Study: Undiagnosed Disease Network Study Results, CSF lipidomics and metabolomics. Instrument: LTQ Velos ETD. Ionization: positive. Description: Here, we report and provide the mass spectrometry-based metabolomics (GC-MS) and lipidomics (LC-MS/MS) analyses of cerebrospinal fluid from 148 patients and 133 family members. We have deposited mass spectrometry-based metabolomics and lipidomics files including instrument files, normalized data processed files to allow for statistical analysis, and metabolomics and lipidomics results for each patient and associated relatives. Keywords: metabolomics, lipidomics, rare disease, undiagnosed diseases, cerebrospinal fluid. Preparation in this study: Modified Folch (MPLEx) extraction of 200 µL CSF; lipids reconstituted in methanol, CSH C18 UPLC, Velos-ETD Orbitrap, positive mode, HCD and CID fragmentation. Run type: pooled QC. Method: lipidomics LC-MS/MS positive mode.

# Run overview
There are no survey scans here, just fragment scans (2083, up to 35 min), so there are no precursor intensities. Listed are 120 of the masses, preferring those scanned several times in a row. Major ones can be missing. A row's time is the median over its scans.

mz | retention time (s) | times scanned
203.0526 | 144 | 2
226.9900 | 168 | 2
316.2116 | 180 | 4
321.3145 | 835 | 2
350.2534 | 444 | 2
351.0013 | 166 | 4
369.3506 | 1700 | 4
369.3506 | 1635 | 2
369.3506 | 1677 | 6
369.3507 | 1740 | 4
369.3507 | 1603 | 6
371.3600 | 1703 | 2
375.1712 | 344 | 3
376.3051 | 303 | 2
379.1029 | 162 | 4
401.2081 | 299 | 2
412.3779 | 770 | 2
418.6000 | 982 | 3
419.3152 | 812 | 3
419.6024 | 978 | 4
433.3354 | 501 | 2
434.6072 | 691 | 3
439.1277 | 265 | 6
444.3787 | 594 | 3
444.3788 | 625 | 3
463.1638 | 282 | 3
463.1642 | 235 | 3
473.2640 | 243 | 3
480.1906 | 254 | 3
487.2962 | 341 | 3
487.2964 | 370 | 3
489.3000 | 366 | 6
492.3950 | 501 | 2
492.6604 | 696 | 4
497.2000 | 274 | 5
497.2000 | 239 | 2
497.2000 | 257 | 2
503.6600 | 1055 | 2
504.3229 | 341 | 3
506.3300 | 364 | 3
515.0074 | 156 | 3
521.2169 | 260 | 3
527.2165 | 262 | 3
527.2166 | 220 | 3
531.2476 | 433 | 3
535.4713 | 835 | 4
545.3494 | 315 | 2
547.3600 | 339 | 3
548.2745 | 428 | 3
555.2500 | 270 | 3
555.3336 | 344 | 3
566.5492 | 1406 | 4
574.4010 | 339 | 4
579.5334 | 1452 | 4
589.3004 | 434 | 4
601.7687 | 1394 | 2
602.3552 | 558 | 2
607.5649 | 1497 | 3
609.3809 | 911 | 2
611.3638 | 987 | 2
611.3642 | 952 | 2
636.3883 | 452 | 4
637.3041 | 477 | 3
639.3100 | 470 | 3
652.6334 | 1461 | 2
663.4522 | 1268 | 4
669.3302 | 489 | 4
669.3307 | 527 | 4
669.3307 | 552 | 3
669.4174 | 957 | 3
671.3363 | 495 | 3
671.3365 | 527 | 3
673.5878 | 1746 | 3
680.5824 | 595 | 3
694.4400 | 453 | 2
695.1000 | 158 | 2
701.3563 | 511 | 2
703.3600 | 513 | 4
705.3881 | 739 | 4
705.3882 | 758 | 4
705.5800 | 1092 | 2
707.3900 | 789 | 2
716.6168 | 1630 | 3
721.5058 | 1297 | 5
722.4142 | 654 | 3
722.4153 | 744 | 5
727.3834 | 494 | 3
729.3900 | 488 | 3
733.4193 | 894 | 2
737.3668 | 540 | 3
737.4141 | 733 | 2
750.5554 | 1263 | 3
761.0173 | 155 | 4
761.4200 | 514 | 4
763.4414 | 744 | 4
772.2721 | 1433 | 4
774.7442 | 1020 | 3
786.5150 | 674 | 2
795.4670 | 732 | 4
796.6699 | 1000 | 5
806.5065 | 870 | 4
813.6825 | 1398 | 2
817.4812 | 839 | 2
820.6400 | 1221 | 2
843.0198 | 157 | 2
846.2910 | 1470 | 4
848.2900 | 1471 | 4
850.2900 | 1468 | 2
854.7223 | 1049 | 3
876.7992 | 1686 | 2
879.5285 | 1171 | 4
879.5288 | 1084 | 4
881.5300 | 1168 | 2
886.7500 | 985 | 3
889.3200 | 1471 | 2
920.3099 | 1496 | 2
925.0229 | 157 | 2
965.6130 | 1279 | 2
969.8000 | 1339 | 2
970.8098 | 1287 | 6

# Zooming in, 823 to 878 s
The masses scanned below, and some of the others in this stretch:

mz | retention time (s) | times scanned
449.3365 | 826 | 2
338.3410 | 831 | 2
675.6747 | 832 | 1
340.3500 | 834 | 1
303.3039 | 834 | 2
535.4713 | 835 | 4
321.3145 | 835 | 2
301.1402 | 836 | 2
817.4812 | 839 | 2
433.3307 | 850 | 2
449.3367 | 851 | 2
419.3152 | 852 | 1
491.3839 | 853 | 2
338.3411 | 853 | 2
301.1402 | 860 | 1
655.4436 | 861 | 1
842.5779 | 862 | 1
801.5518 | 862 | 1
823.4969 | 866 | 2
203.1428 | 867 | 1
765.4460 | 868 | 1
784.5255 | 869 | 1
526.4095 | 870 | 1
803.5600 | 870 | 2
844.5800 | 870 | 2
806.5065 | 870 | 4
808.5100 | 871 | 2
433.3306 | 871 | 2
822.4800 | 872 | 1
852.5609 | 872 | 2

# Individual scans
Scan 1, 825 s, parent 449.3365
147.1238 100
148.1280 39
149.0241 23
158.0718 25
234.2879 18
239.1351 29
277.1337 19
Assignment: Tentative composition C26H45N2O4+. This scan alone may not settle the call.

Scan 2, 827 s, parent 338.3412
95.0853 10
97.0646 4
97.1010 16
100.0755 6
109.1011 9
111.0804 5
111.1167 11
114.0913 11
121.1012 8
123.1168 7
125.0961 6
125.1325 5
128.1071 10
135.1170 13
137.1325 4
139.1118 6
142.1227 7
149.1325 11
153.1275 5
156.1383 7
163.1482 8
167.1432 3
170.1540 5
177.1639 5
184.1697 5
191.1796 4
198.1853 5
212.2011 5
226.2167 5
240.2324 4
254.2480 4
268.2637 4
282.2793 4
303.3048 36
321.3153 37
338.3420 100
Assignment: A weak lead: FA 22:1 amide, C22H43NO, [M+H]+. Confidence 0.60.
Assigned peaks:
- 95.0853 C7H11+
- 97.0646 C6H9O+
- 97.1010 C7H13+
- 100.0755 C5H10NO+
- 109.1011 C8H13+
- 111.0804 C7H11O+
- 111.1167 C8H15+
- 114.0913 C6H12NO+
- 121.1012 C9H13+
- 123.1168 C9H15+
- 125.0961 C8H13O+
- 125.1325 C9H17+
- 128.1071 C7H14NO+
- 135.1170 C10H15+
- 137.1325 C10H17+
- 139.1118 C9H15O+
- 142.1227 C8H16NO+
- 149.1325 C11H17+
- 153.1275 C10H17O+
- 156.1383 C9H18NO+
- 163.1482 C12H19+
- 167.1432 C11H19O+
- 170.1540 C10H20NO+
- 177.1639 C13H21+
- 184.1697 C11H22NO+
- 198.1853 C12H24NO+
- 212.2011 C13H26NO+
- 226.2167 C14H28NO+
- 240.2324 C15H30NO+ (C7H14 lost)
- 254.2480 C16H32NO+ (C6H12 lost)
- 268.2637 C17H34NO+ (C5H10 lost)
- 282.2793 C18H36NO+ (C4H8 lost)
- 303.3048 C22H39+ (H2O + NH3 lost)
- 321.3153 C22H41O+ (NH3 lost)
- 338.3420 C22H44NO+ (precursor)

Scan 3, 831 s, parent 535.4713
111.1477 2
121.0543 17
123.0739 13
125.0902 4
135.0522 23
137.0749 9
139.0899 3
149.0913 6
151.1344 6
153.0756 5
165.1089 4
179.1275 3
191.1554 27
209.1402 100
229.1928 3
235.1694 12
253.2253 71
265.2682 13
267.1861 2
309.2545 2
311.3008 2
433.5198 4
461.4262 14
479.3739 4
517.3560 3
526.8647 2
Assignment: The ion is C34H63O4+. This scan alone may not settle the call.

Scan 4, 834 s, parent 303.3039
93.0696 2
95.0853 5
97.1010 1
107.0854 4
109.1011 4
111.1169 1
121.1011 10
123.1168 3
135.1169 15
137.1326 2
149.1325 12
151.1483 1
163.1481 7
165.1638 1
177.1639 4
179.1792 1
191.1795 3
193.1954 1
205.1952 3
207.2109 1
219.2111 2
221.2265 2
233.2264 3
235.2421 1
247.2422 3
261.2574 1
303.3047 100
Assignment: Tentative composition C22H39+. Confidence 0.80.
Assigned peaks:
- 93.0696 C7H9+
- 95.0853 C7H11+
- 97.1010 C7H13+
- 107.0854 C8H11+
- 109.1011 C8H13+
- 111.1169 C8H15+
- 121.1011 C9H13+
- 123.1168 C9H15+
- 135.1169 C10H15+
- 137.1326 C10H17+
- 149.1325 C11H17+
- 151.1483 C11H19+
- 163.1481 C12H19+
- 165.1638 C12H21+
- 177.1639 C13H21+
- 191.1795 C14H23+
- 193.1954 C14H25+
- 205.1952 C15H25+ (C7H14 lost)
- 207.2109 C15H27+ (C7H12 lost)
- 219.2111 C16H27+ (C6H12 lost)
- 221.2265 C16H29+ (C6H10 lost)
- 233.2264 C17H29+ (C5H10 lost)
- 247.2422 C18H31+ (C4H8 lost)
- 261.2574 C19H33+ (C3H6 lost)
- 303.3047 C22H39+ (precursor)

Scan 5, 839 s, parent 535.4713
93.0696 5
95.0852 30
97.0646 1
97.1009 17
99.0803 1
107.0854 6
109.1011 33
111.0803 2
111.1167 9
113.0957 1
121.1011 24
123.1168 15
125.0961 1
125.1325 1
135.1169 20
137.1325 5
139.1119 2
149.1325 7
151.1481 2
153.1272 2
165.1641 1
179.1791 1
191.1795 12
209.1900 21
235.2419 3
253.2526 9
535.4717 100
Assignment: Tentative composition C34H63O4+.
Assigned peaks:
- 93.0696 C7H9+
- 95.0852 C7H11+
- 97.1009 C7H13+
- 107.0854 C8H11+
- 109.1011 C8H13+
- 111.0803 C7H11O+
- 111.1167 C8H15+
- 121.1011 C9H13+
- 123.1168 C9H15+
- 125.1325 C9H17+
- 135.1169 C10H15+
- 137.1325 C10H17+
- 139.1119 C9H15O+
- 149.1325 C11H17+
- 151.1481 C11H19+
- 153.1272 C10H17O+
- 191.1795 C14H23+
- 209.1900 C14H25O+
- 235.2419 C17H31+
- 253.2526 C17H33O+
- 535.4717 C34H63O4+ (precursor)

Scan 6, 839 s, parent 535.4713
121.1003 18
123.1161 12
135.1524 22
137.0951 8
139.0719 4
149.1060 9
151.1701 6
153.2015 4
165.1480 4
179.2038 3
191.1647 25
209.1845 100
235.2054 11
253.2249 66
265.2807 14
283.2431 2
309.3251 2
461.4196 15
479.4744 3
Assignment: Tentative composition C34H63O4+.

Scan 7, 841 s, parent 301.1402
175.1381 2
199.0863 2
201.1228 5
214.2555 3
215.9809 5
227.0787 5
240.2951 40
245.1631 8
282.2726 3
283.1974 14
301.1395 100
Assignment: Tentative composition C16H22NaO4+. This ion alone may not settle the call.

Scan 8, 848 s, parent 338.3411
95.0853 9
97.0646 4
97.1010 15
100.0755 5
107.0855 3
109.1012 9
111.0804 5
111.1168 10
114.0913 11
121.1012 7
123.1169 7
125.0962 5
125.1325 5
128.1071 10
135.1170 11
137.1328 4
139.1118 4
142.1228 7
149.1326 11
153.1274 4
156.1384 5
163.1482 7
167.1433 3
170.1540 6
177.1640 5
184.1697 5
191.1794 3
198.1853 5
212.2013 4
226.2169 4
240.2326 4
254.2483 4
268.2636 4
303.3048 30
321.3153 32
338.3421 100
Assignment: A weak lead: FA 22:1 amide, C22H43NO, [M+H]+. Confidence 0.60.
Assigned peaks:
- 95.0853 C7H11+
- 97.0646 C6H9O+
- 97.1010 C7H13+
- 100.0755 C5H10NO+
- 107.0855 C8H11+
- 109.1012 C8H13+
- 111.0804 C7H11O+
- 111.1168 C8H15+
- 114.0913 C6H12NO+
- 121.1012 C9H13+
- 123.1169 C9H15+
- 125.0962 C8H13O+
- 125.1325 C9H17+
- 128.1071 C7H14NO+
- 135.1170 C10H15+
- 137.1328 C10H17+
- 139.1118 C9H15O+
- 142.1228 C8H16NO+
- 149.1326 C11H17+
- 153.1274 C10H17O+
- 156.1384 C9H18NO+
- 163.1482 C12H19+
- 167.1433 C11H19O+
- 170.1540 C10H20NO+
- 177.1640 C13H21+
- 184.1697 C11H22NO+
- 198.1853 C12H24NO+
- 212.2013 C13H26NO+
- 226.2169 C14H28NO+
- 240.2326 C15H30NO+ (C7H14 lost)
- 254.2483 C16H32NO+ (C6H12 lost)
- 268.2636 C17H34NO+ (C5H10 lost)
- 303.3048 C22H39+ (H2O + NH3 lost)
- 321.3153 C22H41O+ (NH3 lost)
- 338.3421 C22H44NO+ (precursor)

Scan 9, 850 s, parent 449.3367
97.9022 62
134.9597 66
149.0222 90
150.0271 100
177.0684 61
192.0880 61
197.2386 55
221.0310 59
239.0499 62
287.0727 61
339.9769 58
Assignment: Tentative composition C26H45N2O4+. This scan alone may not settle the call.

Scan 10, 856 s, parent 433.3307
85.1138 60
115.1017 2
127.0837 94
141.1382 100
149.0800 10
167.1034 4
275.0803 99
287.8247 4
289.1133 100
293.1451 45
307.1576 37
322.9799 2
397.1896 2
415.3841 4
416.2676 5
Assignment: Tentative composition C27H45O4+. This scan alone may not settle the call. Much of the strong signal is not assigned to this ion.

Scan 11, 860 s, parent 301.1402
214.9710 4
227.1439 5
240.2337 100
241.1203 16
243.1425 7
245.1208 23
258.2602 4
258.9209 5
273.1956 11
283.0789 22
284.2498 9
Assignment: Tentative composition C16H22NaO4+. This scan alone may not settle the call.

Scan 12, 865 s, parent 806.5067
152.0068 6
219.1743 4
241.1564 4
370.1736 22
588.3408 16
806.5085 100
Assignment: [M+Na]+ of C48H69N3O6; a weak lead is CC(C)Cc1cc(Cn2c(=O)n(Cc3cc(CC(C)C)c(O)c(C(C)(C)C)c3)c(=O)n(Cc3cc(CC(C)C)c(O)c(C(C)(C)C)c3)c2=O)cc(C(C)(C)C)c1O or something close to it. Confidence 0.51. Class: Benzene and substituted derivatives.
Assigned peaks:
- 152.0068 C3H3N3NaO3+
- 806.5085 C48H69N3NaO6+ (precursor)

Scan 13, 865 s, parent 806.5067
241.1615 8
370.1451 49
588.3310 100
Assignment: Likely formula C48H69N3O6 ([M+Na]+, ion C48H69N3NaO6+). Confidence 0.75. Class: Benzene and substituted derivatives. This scan alone may not settle the call.

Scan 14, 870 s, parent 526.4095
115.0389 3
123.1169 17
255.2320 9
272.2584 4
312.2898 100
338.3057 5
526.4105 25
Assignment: Tentative composition C28H57NNaO6+. This ion alone may not settle the call. Confidence 0.57.
Assigned peaks:
- 123.1169 C9H15+
- 255.2320 C16H31O2+
- 312.2898 C19H38NO2+
- 526.4105 C28H57NNaO6+ (precursor)

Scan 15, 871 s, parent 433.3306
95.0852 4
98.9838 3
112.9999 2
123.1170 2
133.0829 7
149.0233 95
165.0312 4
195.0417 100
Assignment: Tentative composition C27H45O4+.

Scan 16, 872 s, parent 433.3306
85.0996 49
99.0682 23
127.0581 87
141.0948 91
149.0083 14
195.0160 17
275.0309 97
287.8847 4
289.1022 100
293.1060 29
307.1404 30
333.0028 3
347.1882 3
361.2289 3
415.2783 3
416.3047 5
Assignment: Tentative composition C27H45O4+. This scan alone may not settle the call. Much of the strong signal is not assigned to this ion.

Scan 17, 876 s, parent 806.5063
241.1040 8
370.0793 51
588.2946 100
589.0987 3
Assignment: Likely formula C48H69N3O6 ([M+Na]+, ion C48H69N3NaO6+). Confidence 0.75. Class: Benzene and substituted derivatives. This scan alone may not settle the call.
Assigned peaks:
- 241.1040 C10H18NaO5+

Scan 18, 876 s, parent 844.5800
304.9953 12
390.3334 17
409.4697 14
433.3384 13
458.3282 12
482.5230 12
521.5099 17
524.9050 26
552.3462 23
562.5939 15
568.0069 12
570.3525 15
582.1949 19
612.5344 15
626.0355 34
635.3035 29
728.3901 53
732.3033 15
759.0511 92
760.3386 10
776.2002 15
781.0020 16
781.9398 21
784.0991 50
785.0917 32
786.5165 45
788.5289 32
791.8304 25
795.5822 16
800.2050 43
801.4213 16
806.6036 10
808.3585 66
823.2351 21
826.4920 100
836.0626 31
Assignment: Tentative composition C49H83NO8P+. This scan alone may not settle the call. Much of the strong signal is not assigned to this ion.

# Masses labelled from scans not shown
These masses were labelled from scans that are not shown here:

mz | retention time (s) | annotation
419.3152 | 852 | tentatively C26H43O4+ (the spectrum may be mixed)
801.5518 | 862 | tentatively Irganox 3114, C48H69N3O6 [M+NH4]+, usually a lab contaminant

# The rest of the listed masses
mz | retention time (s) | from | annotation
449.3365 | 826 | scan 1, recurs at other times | tentatively C26H45N2O4+ (perhaps background, or a peak's tail)
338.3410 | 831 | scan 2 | tentatively FA 22:1 amide, C22H43NO [M+H]+, usually a lab contaminant
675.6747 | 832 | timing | probably [2M+H]+ of the molecule that gives 338.3410 (tentatively FA 22:1 amide), usually a lab contaminant
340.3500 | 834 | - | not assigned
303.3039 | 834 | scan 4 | tentatively C22H39+
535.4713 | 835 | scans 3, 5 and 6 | probably C34H63O4+
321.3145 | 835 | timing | probably [M+H-NH3]+ of the molecule that gives 338.3410 (tentatively FA 22:1 amide), usually a lab contaminant
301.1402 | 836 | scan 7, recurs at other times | tentatively C16H22NaO4+ (perhaps background, or a peak's tail)
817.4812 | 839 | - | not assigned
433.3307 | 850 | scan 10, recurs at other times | tentatively C27H45O4+ (the spectrum may be mixed) (perhaps background, or a peak's tail)
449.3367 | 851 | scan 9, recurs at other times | tentatively C26H45N2O4+ (perhaps background, or a peak's tail)
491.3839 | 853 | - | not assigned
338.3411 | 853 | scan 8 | tentatively FA 22:1 amide, C22H43NO [M+H]+, usually a lab contaminant
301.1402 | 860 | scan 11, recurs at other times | tentatively C16H22NaO4+ (perhaps background, or a peak's tail)
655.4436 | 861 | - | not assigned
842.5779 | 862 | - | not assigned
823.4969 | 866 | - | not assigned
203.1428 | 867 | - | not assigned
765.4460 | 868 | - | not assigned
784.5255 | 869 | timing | probably [M+H]+ of the molecule that gives 806.5065 (C48H69N3O6), usually a lab contaminant
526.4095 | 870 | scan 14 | tentatively C28H57NNaO6+
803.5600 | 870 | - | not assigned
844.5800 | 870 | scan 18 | tentatively C49H83NO8P+ (the spectrum may be mixed)
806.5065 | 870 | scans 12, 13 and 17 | tentatively CC(C)Cc1cc(Cn2c(=O)n(Cc3cc(CC(C)C)c(O)c(C(C)(C)C)c3)c(=O)n(Cc3cc(CC(C)C)c(O)c(C(C)(C)C)c3)c2=O)cc(C(C)(C)C)c1O or an isomer, C48H69N3O6 [M+Na]+, usually a lab contaminant
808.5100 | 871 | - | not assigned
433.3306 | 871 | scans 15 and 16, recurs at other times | tentatively C27H45O4+ (perhaps background, or a peak's tail)
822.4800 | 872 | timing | probably [M+K]+ of the molecule that gives 806.5065 (C48H69N3O6), usually a lab contaminant
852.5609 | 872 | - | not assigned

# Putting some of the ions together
- At 831 s, 3 masses probably come from one molecule, tentatively FA 22:1 amide (C22H43NO), usually a lab contaminant: 338.3410 [M+H]+, 675.6747 [2M+H]+ and 321.3145 [M+H-NH3]+.
- At 870 s, 3 masses probably come from one molecule, tentatively CC(C)Cc1cc(Cn2c(=O)n(Cc3cc(CC(C)C)c(O)c(C(C)(C)C)c3)c(=O)n(Cc3cc(CC(C)C)c(O)c(C(C)(C)C)c3)c2=O)cc(C(C)(C)C)c1O or an isomer (C48H69N3O6), usually a lab contaminant: 806.5065 [M+Na]+, 784.5255 [M+H]+ and 822.4800 [M+K]+.